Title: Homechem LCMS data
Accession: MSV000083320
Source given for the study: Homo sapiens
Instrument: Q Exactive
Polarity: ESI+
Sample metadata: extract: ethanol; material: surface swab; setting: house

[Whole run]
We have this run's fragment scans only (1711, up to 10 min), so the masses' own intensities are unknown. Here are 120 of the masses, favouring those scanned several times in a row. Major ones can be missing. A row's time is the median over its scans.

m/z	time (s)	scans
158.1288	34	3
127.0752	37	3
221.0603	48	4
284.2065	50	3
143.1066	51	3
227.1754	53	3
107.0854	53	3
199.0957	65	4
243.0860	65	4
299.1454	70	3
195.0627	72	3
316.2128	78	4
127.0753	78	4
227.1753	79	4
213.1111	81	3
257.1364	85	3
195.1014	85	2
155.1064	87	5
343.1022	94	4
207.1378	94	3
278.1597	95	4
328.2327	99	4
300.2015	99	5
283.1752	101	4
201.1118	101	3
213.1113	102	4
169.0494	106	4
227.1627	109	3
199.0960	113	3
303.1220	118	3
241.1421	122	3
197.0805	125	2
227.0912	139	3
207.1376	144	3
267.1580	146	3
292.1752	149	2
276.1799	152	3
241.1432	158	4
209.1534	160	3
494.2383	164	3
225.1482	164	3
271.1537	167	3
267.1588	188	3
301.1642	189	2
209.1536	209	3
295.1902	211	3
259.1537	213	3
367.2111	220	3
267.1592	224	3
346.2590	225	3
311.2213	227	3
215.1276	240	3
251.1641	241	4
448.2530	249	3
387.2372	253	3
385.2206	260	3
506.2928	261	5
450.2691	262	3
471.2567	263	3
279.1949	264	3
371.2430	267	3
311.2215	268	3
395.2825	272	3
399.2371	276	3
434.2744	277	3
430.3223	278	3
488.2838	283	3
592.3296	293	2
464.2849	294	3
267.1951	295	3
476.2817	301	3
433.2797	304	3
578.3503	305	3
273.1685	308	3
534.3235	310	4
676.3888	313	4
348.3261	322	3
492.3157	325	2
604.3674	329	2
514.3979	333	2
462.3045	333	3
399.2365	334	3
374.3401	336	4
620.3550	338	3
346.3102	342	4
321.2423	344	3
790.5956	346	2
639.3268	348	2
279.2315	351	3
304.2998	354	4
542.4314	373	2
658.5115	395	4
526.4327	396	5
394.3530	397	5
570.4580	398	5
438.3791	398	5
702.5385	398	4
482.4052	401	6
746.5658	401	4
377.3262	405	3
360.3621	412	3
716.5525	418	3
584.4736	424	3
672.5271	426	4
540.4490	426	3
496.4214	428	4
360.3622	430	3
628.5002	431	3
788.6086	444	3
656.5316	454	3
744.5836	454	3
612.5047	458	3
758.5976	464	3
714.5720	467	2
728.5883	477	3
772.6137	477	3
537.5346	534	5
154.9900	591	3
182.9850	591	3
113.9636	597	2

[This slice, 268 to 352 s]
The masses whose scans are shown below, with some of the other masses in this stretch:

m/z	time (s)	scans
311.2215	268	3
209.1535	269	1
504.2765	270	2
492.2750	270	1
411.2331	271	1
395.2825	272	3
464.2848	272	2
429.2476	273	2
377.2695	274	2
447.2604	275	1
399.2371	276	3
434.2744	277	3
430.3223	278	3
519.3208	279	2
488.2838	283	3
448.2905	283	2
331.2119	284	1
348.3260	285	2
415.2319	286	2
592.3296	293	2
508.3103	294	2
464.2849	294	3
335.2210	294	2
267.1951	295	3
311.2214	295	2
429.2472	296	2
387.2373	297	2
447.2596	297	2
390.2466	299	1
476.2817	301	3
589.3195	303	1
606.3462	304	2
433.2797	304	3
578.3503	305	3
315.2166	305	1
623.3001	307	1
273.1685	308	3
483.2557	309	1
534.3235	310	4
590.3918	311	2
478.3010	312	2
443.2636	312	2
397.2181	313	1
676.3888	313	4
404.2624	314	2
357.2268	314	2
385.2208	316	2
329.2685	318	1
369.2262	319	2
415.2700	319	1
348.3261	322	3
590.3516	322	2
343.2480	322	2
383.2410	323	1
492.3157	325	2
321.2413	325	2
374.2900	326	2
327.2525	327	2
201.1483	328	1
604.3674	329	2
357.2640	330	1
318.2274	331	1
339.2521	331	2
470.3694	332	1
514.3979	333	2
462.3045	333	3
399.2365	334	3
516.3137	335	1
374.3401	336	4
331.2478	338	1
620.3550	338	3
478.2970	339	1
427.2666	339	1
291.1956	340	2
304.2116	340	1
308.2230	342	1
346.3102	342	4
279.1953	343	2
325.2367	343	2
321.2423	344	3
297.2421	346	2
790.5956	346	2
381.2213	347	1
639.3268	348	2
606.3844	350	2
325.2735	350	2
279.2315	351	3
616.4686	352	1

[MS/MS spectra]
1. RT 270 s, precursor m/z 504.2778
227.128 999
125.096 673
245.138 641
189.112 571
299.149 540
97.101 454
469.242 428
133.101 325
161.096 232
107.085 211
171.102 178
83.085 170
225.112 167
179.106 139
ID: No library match. Formula candidates: C24H42NO10+, score 0.25. Neutral losses: H2O + NH3 to 469.242. By mass alone: 171.102 C9H15O3+, 133.101 C10H13+, 107.085 C8H11+, 97.101 C7H13+, 83.085 C6H11+.

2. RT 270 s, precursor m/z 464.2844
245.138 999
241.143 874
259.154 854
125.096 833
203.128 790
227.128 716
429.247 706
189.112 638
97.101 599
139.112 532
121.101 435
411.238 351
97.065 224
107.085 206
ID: Ion formula probably C22H42NO9+.
Peak assignments:
  97.065 = C6H9O+
  97.101 = C7H13+
  107.085 = C8H11+
  121.101 = C9H13+
  139.112 = C9H15O+
  189.112 = C9H17O4+
  203.128 = C10H19O4+
  227.128 = C12H19O4+
  241.143 = C13H21O4+
  245.138 = C12H21O5+
  259.154 = C13H23O5+
  411.238 = C22H35O7+ (2 H2O + NH3 lost)
  429.247 = C22H37O8+ (H2O + NH3 lost)

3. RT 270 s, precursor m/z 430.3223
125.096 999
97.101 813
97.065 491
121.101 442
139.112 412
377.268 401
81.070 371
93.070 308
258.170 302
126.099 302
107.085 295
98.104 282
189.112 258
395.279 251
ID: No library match. Formula: undetermined. By mass alone: 139.112 C9H15O+, 121.101 C9H13+, 107.085 C8H11+, 97.101 C7H13+, 97.065 C6H9O+, 93.070 C7H9+, 81.070 C6H9+.

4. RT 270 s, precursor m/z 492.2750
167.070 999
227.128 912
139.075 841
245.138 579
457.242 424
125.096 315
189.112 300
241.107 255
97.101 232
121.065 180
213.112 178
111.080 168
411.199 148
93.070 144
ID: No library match. Formula candidates: C30H38NO5+, score 0.34. By mass alone: 121.065 C8H9O+, 111.080 C7H11O+, 97.101 C7H13+, 93.070 C7H9+.

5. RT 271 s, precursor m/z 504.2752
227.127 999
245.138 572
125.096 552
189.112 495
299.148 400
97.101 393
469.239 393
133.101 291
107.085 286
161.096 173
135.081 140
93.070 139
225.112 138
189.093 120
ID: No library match. Formula: undetermined. Neutral losses: H2O + NH3 to 469.239. By mass alone: 133.101 C10H13+, 107.085 C8H11+, 97.101 C7H13+, 93.070 C7H9+.

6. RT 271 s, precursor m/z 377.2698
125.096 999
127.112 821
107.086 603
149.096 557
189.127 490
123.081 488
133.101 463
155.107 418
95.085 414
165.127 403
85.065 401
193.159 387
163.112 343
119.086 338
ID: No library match. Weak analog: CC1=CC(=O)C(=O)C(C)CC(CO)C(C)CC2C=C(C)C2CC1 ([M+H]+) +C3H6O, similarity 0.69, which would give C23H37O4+. Formula candidates: C23H37O4+, score 0.83. Assuming C23H37O4+: fragments: 193.159 C13H21O+, 189.127 C13H17O+, 165.127 C11H17O+, 163.112 C11H15O+, 155.107 C9H15O2+, 149.096 C10H13O+, 133.101 C10H13+, 127.112 C8H15O+, 123.081 C8H11O+, 119.086 C9H11+, 107.086 C8H11+, 95.085 C7H11+, 85.065 C5H9O+.

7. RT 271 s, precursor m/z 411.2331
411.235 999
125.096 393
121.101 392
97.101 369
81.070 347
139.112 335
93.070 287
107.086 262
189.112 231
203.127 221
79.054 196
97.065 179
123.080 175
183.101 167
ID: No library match. Formula: undetermined. By mass alone: 139.112 C9H15O+, 123.080 C8H11O+, 121.101 C9H13+, 107.086 C8H11+, 97.101 C7H13+, 97.065 C6H9O+, 93.070 C7H9+, 81.070 C6H9+, 79.054 C6H7+.

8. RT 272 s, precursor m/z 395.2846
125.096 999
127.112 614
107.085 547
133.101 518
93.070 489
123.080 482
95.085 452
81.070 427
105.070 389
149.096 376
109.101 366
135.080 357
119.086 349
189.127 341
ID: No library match. Formula: undetermined. By mass alone: 149.096 C10H13O+, 133.101 C10H13+, 127.112 C8H15O+, 123.080 C8H11O+, 119.086 C9H11+, 109.101 C8H13+, 107.085 C8H11+, 105.070 C8H9+, 95.085 C7H11+, 93.070 C7H9+, 81.070 C6H9+.

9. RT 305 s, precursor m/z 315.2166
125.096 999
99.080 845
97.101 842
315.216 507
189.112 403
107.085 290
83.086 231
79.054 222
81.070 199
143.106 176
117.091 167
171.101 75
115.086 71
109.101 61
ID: Ion formula probably C17H31O5+. Confidence 0.62.
Peak assignments:
  79.054 = C6H7+
  81.070 = C6H9+
  83.086 = C6H11+
  97.101 = C7H13+
  99.080 = C6H11O+
  107.085 = C8H11+
  109.101 = C8H13+
  117.091 = C6H13O2+ (C11H18O3 lost)
  143.106 = C8H15O2+ (C9H16O3 lost)
  171.101 = C9H15O3+ (C8H16O2 lost)
  189.112 = C9H17O4+ (C8H14O lost)
  315.216 = C17H31O5+ precursor

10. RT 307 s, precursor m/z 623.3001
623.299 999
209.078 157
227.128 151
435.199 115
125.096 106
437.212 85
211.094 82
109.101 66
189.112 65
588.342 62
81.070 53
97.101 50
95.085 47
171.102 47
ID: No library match. Formula: undetermined. By mass alone: 171.102 C9H15O3+, 109.101 C8H13+, 97.101 C7H13+, 95.085 C7H11+, 81.070 C6H9+.

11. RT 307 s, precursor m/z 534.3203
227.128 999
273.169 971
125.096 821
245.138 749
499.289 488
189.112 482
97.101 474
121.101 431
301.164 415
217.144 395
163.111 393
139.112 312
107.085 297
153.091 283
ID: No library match. Formula candidates: C33H44NO5+, score 0.34; C26H49NO8P+, score 0.11. By mass alone: 163.111 C11H15O+, 139.112 C9H15O+, 121.101 C9H13+, 107.085 C8H11+, 97.101 C7H13+.

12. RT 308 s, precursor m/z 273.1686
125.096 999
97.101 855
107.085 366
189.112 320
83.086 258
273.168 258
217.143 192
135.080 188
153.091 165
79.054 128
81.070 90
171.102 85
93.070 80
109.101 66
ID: C14H25O5+; most likely C14H24O5 as [M+H]+. No structure assigned. Confidence 0.84.
Peak assignments:
  79.054 = C6H7+ (C8H18O5 lost)
  81.070 = C6H9+ (C8H16O5 lost)
  83.086 = C6H11+ (C8H14O5 lost)
  93.070 = C7H9+ (C7H16O5 lost)
  97.101 = C7H13+ (C7H12O5 lost)
  107.085 = C8H11+ (C6H14O5 lost)
  109.101 = C8H13+ (C6H12O5 lost)
  153.091 = C9H13O2+ (C5H12O3 lost)
  171.102 = C9H15O3+ (C5H10O2 lost)
  189.112 = C9H17O4+ (C5H8O lost)
  217.143 = C11H21O4+ (C3H4O lost)
  273.168 = C14H25O5+ precursor

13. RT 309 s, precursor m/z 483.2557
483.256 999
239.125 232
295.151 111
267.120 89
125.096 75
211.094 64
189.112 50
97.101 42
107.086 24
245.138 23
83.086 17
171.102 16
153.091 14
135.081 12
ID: Ion formula probably C23H40NaO9+. Confidence 0.59.
Peak assignments:
  83.086 = C6H11+
  97.101 = C7H13+
  107.086 = C8H11+
  153.091 = C9H13O2+
  171.102 = C9H15O3+
  189.112 = C9H17O4+
  211.094 = C9H16NaO4+
  239.125 = C11H20NaO4+
  245.138 = C12H21O5+
  267.120 = C12H20NaO5+
  295.151 = C14H24NaO5+ (C9H16O4 lost)
  483.256 = C23H40NaO9+ precursor

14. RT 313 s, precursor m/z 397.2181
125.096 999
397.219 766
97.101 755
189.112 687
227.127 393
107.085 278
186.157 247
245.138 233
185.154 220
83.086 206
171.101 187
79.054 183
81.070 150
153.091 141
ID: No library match. Formula: undetermined. By mass alone: 171.101 C9H15O3+, 107.085 C8H11+, 97.101 C7H13+, 83.086 C6H11+, 81.070 C6H9+, 79.054 C6H7+.

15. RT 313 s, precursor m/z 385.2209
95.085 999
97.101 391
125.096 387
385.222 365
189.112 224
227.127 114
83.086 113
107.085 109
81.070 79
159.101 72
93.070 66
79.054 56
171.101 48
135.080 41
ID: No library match. Formula candidates: C20H33O7+, score 0.66. Assuming C20H33O7+: fragments: 227.127 C12H19O4+, 189.112 C9H17O4+, 171.101 C9H15O3+, 159.101 C8H15O3+, 107.085 C8H11+, 97.101 C7H13+, 95.085 C7H11+, 93.070 C7H9+, 83.086 C6H11+, 81.070 C6H9+, 79.054 C6H7+.

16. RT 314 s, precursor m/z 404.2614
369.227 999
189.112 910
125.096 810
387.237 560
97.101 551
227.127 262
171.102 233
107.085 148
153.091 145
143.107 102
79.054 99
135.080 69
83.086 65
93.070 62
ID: Ion formula probably C18H39NNaO7+. This ion alone may not settle the call. Confidence 0.68.
Peak assignments:
  79.054 = C6H7+
  83.086 = C6H11+
  93.070 = C7H9+
  97.101 = C7H13+
  107.085 = C8H11+
  143.107 = C8H15O2+
  153.091 = C9H13O2+
  171.102 = C9H15O3+
  189.112 = C9H17O4+

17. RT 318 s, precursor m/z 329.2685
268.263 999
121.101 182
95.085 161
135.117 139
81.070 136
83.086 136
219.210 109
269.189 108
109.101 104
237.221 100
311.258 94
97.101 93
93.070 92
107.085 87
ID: Composition C19H37O4+; not identified further.

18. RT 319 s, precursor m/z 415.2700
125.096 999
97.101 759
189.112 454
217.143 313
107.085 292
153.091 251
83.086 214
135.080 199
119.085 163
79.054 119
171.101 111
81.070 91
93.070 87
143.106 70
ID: Ion formula probably C22H39O7+. This ion alone may not settle the call. Confidence 0.63.
Peak assignments:
  79.054 = C6H7+
  81.070 = C6H9+
  83.086 = C6H11+
  93.070 = C7H9+
  97.101 = C7H13+
  107.085 = C8H11+
  119.085 = C9H11+
  143.106 = C8H15O2+
  153.091 = C9H13O2+
  171.101 = C9H15O3+
  189.112 = C9H17O4+
  217.143 = C11H21O4+ (C11H18O3 lost)

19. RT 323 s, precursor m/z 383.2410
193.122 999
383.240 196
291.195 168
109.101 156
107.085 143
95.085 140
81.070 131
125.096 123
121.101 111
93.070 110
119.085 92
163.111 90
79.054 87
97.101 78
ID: Ion formula probably C21H35O6+. This ion alone may not settle the call. Confidence 0.82.
Peak assignments:
  79.054 = C6H7+
  81.070 = C6H9+
  93.070 = C7H9+
  95.085 = C7H11+
  97.101 = C7H13+
  107.085 = C8H11+
  109.101 = C8H13+
  119.085 = C9H11+
  121.101 = C9H13+
  163.111 = C11H15O+
  193.122 = C12H17O2+ (C9H18O4 lost)
  291.195 = C18H27O3+ (C3H8O3 lost)
  383.240 = C21H35O6+ precursor

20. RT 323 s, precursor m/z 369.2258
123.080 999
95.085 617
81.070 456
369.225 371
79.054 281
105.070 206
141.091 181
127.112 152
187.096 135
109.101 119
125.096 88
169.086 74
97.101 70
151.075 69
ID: Ion formula probably C20H33O6+. This ion alone may not settle the call. Confidence 0.84.
Peak assignments:
  79.054 = C6H7+
  81.070 = C6H9+
  95.085 = C7H11+
  97.101 = C7H13+
  105.070 = C8H9+
  109.101 = C8H13+
  123.080 = C8H11O+
  127.112 = C8H15O+
  141.091 = C8H13O2+
  151.075 = C9H11O2+
  169.086 = C9H13O3+
  187.096 = C9H15O4+ (C11H18O2 lost)
  369.225 = C20H33O6+ precursor

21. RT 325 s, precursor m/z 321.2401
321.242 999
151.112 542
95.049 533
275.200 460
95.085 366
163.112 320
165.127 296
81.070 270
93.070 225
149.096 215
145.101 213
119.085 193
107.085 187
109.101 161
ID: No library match. Formula: undetermined. By mass alone: 165.127 C11H17O+, 149.096 C10H13O+, 119.085 C9H11+, 109.101 C8H13+, 107.085 C8H11+, 95.085 C7H11+, 95.049 C6H7O+, 93.070 C7H9+, 81.070 C6H9+.

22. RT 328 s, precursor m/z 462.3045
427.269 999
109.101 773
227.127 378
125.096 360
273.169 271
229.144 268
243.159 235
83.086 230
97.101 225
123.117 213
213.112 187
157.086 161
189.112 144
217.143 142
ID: C23H44NO8+; most likely C23H40O8 as [M+NH4]+. No structure assigned. Confidence 0.77.
Peak assignments:
  83.086 = C6H11+
  97.101 = C7H13+
  109.101 = C8H13+
  123.117 = C9H15+
  157.086 = C8H13O3+
  189.112 = C9H17O4+
  213.112 = C11H17O4+
  217.143 = C11H21O4+
  227.127 = C12H19O4+
  229.144 = C12H21O4+
  243.159 = C13H23O4+
  273.169 = C14H25O5+ (C9H19NO3 lost)
  427.269 = C23H39O7+ (H2O + NH3 lost)

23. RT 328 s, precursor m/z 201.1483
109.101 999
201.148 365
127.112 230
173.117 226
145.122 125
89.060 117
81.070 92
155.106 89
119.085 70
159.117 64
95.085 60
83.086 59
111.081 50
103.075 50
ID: C11H21O3+; most likely C11H20O3 as [M+H]+. No structure assigned. Confidence 0.86.
Peak assignments:
  81.070 = C6H9+ (C5H12O3 lost)
  83.086 = C6H11+ (C5H10O3 lost)
  95.085 = C7H11+ (C4H10O3 lost)
  103.075 = C5H11O2+ (C6H10O lost)
  109.101 = C8H13+ (C3H8O3 lost)
  111.081 = C7H11O+ (C4H10O2 lost)
  119.085 = C9H11+
  127.112 = C8H15O+ (C3H6O2 lost)
  145.122 = C8H17O2+ (C3H4O lost)
  155.106 = C9H15O2+ (C2H6O lost)
  173.117 = C9H17O3+ (C2H4 lost)
  201.148 = C11H21O3+ precursor

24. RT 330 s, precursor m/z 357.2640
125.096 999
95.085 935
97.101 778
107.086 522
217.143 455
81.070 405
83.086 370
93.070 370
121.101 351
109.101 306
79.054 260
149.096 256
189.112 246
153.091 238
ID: C20H37O5+; most likely C20H36O5 as [M+H]+. No structure assigned. Confidence 0.76.
Peak assignments:
  79.054 = C6H7+
  81.070 = C6H9+
  83.086 = C6H11+
  93.070 = C7H9+
  95.085 = C7H11+
  97.101 = C7H13+
  107.086 = C8H11+
  109.101 = C8H13+
  121.101 = C9H13+
  149.096 = C10H13O+
  153.091 = C9H13O2+
  189.112 = C9H17O4+ (C11H20O lost)
  217.143 = C11H21O4+ (C9H16O lost)

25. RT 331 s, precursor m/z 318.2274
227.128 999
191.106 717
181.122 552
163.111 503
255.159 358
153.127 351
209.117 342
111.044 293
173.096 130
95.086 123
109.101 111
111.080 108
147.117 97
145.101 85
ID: C16H32NO5+; most likely C16H28O5 as [M+NH4]+. No structure assigned. Much of the strong signal is not assigned to this ion.

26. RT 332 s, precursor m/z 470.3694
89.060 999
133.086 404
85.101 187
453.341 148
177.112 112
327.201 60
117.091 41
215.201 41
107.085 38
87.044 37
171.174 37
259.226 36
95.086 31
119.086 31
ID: Tentatively CCCCCCCCCOCCOCCOCCOCCOCCOCCOCCO (C23H48O8, [M+NH4]+). Confidence 0.61. Class: Organooxygen compounds.
Chance of each structure for C23H48O8 [M+NH4]+:
  CCCCCCCCCOCCOCCOCCOCCOCCOCCOCCO (61%)
  none of these (39%)
Peak assignments:
  85.101 = C6H13+
  89.060 = C4H9O2+
  117.091 = C6H13O2+
  133.086 = C6H13O3+
  177.112 = C8H17O4+
  215.201 = C13H27O2+
  327.201 = C14H31O8+ (C9H21N lost)
  453.341 = C23H49O8+ (NH3 lost)

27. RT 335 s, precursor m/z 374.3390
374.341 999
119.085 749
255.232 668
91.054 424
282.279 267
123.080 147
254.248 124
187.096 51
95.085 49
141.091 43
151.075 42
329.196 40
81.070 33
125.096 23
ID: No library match. Formula: undetermined. By mass alone: 141.091 C8H13O2+, 123.080 C8H11O+, 119.085 C9H11+, 95.085 C7H11+, 91.054 C7H7+.

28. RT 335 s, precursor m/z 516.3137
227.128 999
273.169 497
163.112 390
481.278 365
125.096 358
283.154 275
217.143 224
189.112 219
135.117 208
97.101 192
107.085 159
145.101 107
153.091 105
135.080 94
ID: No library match. Formula: undetermined. By mass alone: 163.112 C11H15O+, 145.101 C11H13+, 135.117 C10H15+, 107.085 C8H11+, 97.101 C7H13+.

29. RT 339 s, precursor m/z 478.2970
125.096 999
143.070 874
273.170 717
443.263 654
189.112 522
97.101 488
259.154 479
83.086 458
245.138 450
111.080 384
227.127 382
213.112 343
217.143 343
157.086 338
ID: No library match. Formula: undetermined. By mass alone: 157.086 C8H13O3+, 143.070 C7H11O3+, 111.080 C7H11O+, 97.101 C7H13+, 83.086 C6H11+.

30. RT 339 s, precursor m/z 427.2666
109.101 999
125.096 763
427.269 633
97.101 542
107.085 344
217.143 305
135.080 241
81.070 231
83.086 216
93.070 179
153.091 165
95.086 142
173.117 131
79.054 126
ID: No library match. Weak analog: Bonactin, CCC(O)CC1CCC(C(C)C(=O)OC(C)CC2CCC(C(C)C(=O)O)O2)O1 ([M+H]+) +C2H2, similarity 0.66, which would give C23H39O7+. Formula candidates: C21H40NaO7+, score 0.16. By mass alone: 173.117 C9H17O3+, 109.101 C8H13+, 107.085 C8H11+, 97.101 C7H13+, 95.086 C7H11+, 93.070 C7H9+, 83.086 C6H11+, 81.070 C6H9+, 79.054 C6H7+.

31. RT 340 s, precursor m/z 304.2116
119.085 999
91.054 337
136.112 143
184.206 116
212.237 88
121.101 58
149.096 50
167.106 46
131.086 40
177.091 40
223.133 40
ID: C15H30NO5+; most likely C15H26O5 as [M+NH4]+. No structure assigned. Confidence 0.73.
Peak assignments:
  91.054 = C7H7+
  119.085 = C9H11+
  121.101 = C9H13+
  131.086 = C10H11+
  149.096 = C10H13O+
  167.106 = C10H15O2+
  184.206 = C12H26N+ (C3H4O5 lost)

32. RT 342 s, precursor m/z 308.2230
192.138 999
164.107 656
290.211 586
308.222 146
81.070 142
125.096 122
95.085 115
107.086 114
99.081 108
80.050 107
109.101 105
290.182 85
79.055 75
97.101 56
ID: C18H30NO3+; most likely C18H29NO3 as [M+H]+. No structure assigned. Confidence 0.90.
Peak assignments:
  79.055 = C6H7+
  80.050 = C5H6N+
  81.070 = C6H9+
  95.085 = C7H11+
  97.101 = C7H13+
  99.081 = C6H11O+
  107.086 = C8H11+
  109.101 = C8H13+ (C10H17NO3 lost)
  164.107 = C10H14NO+ (C8H16O2 lost)
  192.138 = C12H18NO+ (C6H12O2 lost)
  290.211 = C18H28NO2+ (H2O lost)
  308.222 = C18H30NO3+ precursor

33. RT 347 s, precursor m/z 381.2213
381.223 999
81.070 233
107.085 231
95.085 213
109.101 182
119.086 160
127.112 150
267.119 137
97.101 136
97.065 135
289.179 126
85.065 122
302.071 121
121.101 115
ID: Ion formula probably C20H33N2O3S+. A better scan would help confirm this. Confidence 0.77.
Peak assignments:
  81.070 = C6H9+
  85.065 = C5H9O+
  95.085 = C7H11+
  97.065 = C6H9O+
  97.101 = C7H13+
  107.085 = C8H11+
  109.101 = C8H13+
  119.086 = C9H11+
  121.101 = C9H13+
  127.112 = C8H15O+
  289.179 = C18H25O3+ (C2H8N2S lost)
  381.223 = C20H33N2O3S+ precursor

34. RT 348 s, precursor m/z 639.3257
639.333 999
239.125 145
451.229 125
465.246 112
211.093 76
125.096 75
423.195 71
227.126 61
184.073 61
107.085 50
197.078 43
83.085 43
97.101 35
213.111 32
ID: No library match. Formula: undetermined. By mass alone: 107.085 C8H11+, 97.101 C7H13+, 83.085 C6H11+.

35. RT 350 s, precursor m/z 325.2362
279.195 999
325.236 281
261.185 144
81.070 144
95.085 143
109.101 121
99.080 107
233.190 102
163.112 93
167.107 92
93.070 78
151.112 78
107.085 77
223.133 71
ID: A weak lead: FA 17:3;O2 ethyl ester, C19H32O4, [M+H]+. Confidence 0.57.
Peak assignments:
  81.070 = C6H9+
  93.070 = C7H9+
  95.085 = C7H11+
  99.080 = C6H11O+
  107.085 = C8H11+
  109.101 = C8H13+
  151.112 = C10H15O+ (C9H18O3 lost)
  163.112 = C11H15O+ (C8H18O3 lost)
  167.107 = C10H15O2+ (C9H18O2 lost)
  223.133 = C13H19O3+ (C6H14O lost)
  233.190 = C16H25O+ (C3H8O3 lost)
  261.185 = C17H25O2+
  279.195 = C17H27O3+ (C2H6O lost)
  325.236 = C19H33O4+ precursor

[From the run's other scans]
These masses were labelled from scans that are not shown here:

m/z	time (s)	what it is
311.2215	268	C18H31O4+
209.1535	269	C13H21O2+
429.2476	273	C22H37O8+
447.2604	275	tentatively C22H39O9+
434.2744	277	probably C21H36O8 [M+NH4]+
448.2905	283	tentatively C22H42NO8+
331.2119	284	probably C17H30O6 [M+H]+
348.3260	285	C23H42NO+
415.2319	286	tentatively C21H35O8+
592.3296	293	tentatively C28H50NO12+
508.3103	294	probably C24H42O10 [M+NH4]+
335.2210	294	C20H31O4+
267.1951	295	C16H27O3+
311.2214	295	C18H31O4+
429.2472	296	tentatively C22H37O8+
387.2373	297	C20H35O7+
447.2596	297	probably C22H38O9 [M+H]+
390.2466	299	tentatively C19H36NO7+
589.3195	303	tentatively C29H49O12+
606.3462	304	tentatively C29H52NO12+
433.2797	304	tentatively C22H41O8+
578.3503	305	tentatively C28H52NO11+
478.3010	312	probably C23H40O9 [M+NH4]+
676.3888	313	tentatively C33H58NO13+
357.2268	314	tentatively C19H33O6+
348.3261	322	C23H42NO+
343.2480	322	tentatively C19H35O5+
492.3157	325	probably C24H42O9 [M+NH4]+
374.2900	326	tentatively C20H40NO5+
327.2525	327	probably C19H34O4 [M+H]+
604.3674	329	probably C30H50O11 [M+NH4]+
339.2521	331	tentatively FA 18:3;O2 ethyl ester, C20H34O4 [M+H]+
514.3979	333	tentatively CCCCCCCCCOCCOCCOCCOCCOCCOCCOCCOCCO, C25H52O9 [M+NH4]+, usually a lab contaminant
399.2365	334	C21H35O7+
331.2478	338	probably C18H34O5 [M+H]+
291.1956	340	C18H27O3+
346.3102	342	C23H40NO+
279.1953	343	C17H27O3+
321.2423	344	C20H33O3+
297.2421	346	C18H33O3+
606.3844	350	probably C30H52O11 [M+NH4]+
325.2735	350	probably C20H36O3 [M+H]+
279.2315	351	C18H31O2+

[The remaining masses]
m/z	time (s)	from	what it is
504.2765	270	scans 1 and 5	no label
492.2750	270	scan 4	no label
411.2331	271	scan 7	no label
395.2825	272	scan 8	no label
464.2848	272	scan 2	tentatively C22H42NO9+
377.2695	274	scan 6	no label
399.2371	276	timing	probably [M+H-H2O]+ of the molecule that gives 434.2744 (C21H36O8)
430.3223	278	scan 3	no label
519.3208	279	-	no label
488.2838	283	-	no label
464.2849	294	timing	probably [M+NH4]+ of the molecule that gives 447.2596 (C22H38O9)
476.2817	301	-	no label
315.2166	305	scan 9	tentatively C17H31O5+
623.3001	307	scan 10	no label
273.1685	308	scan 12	probably C14H24O5 [M+H]+
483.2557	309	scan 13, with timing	probably [M+Na]+ of the molecule that gives 478.3010 (C23H40O9)
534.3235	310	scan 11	no label
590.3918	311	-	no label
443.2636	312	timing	probably [M+H-H2O]+ of the molecule that gives 478.3010 (C23H40O9)
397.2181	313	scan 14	no label
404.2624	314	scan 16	tentatively C18H39NNaO7+
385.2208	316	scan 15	no label
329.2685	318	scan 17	probably C19H37O4+
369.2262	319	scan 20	tentatively C20H33O6+
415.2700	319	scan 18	tentatively C22H39O7+
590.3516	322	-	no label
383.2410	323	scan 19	tentatively C21H35O6+
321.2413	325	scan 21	no label
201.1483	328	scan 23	probably C11H20O3 [M+H]+
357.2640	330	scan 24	probably C20H36O5 [M+H]+
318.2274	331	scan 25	probably C16H28O5 [M+NH4]+ (the spectrum may be mixed)
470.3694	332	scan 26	tentatively CCCCCCCCCOCCOCCOCCOCCOCCOCCOCCO, C23H48O8 [M+NH4]+, usually a lab contaminant
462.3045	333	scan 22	probably C23H40O8 [M+NH4]+
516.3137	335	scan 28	no label
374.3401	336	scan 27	no label
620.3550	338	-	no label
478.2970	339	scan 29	no label
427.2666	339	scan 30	no label
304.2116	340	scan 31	probably C15H26O5 [M+NH4]+
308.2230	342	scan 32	probably C18H29NO3 [M+H]+
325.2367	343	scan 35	tentatively FA 17:3;O2 ethyl ester, C19H32O4 [M+H]+
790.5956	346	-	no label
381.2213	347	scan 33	tentatively C20H33N2O3S+
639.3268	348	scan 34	no label
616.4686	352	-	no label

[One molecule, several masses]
- At 277 s, 2 masses probably come from one molecule, C21H36O8: 434.2744 [M+NH4]+ and 399.2371 [M+H-H2O]+.
- At 297 s, 2 masses probably come from one molecule, C22H38O9: 447.2596 [M+H]+ and 464.2849 [M+NH4]+.
- At 312 s, 3 masses probably come from one molecule, C23H40O9: 478.3010 [M+NH4]+, 483.2557 [M+Na]+ and 443.2636 [M+H-H2O]+.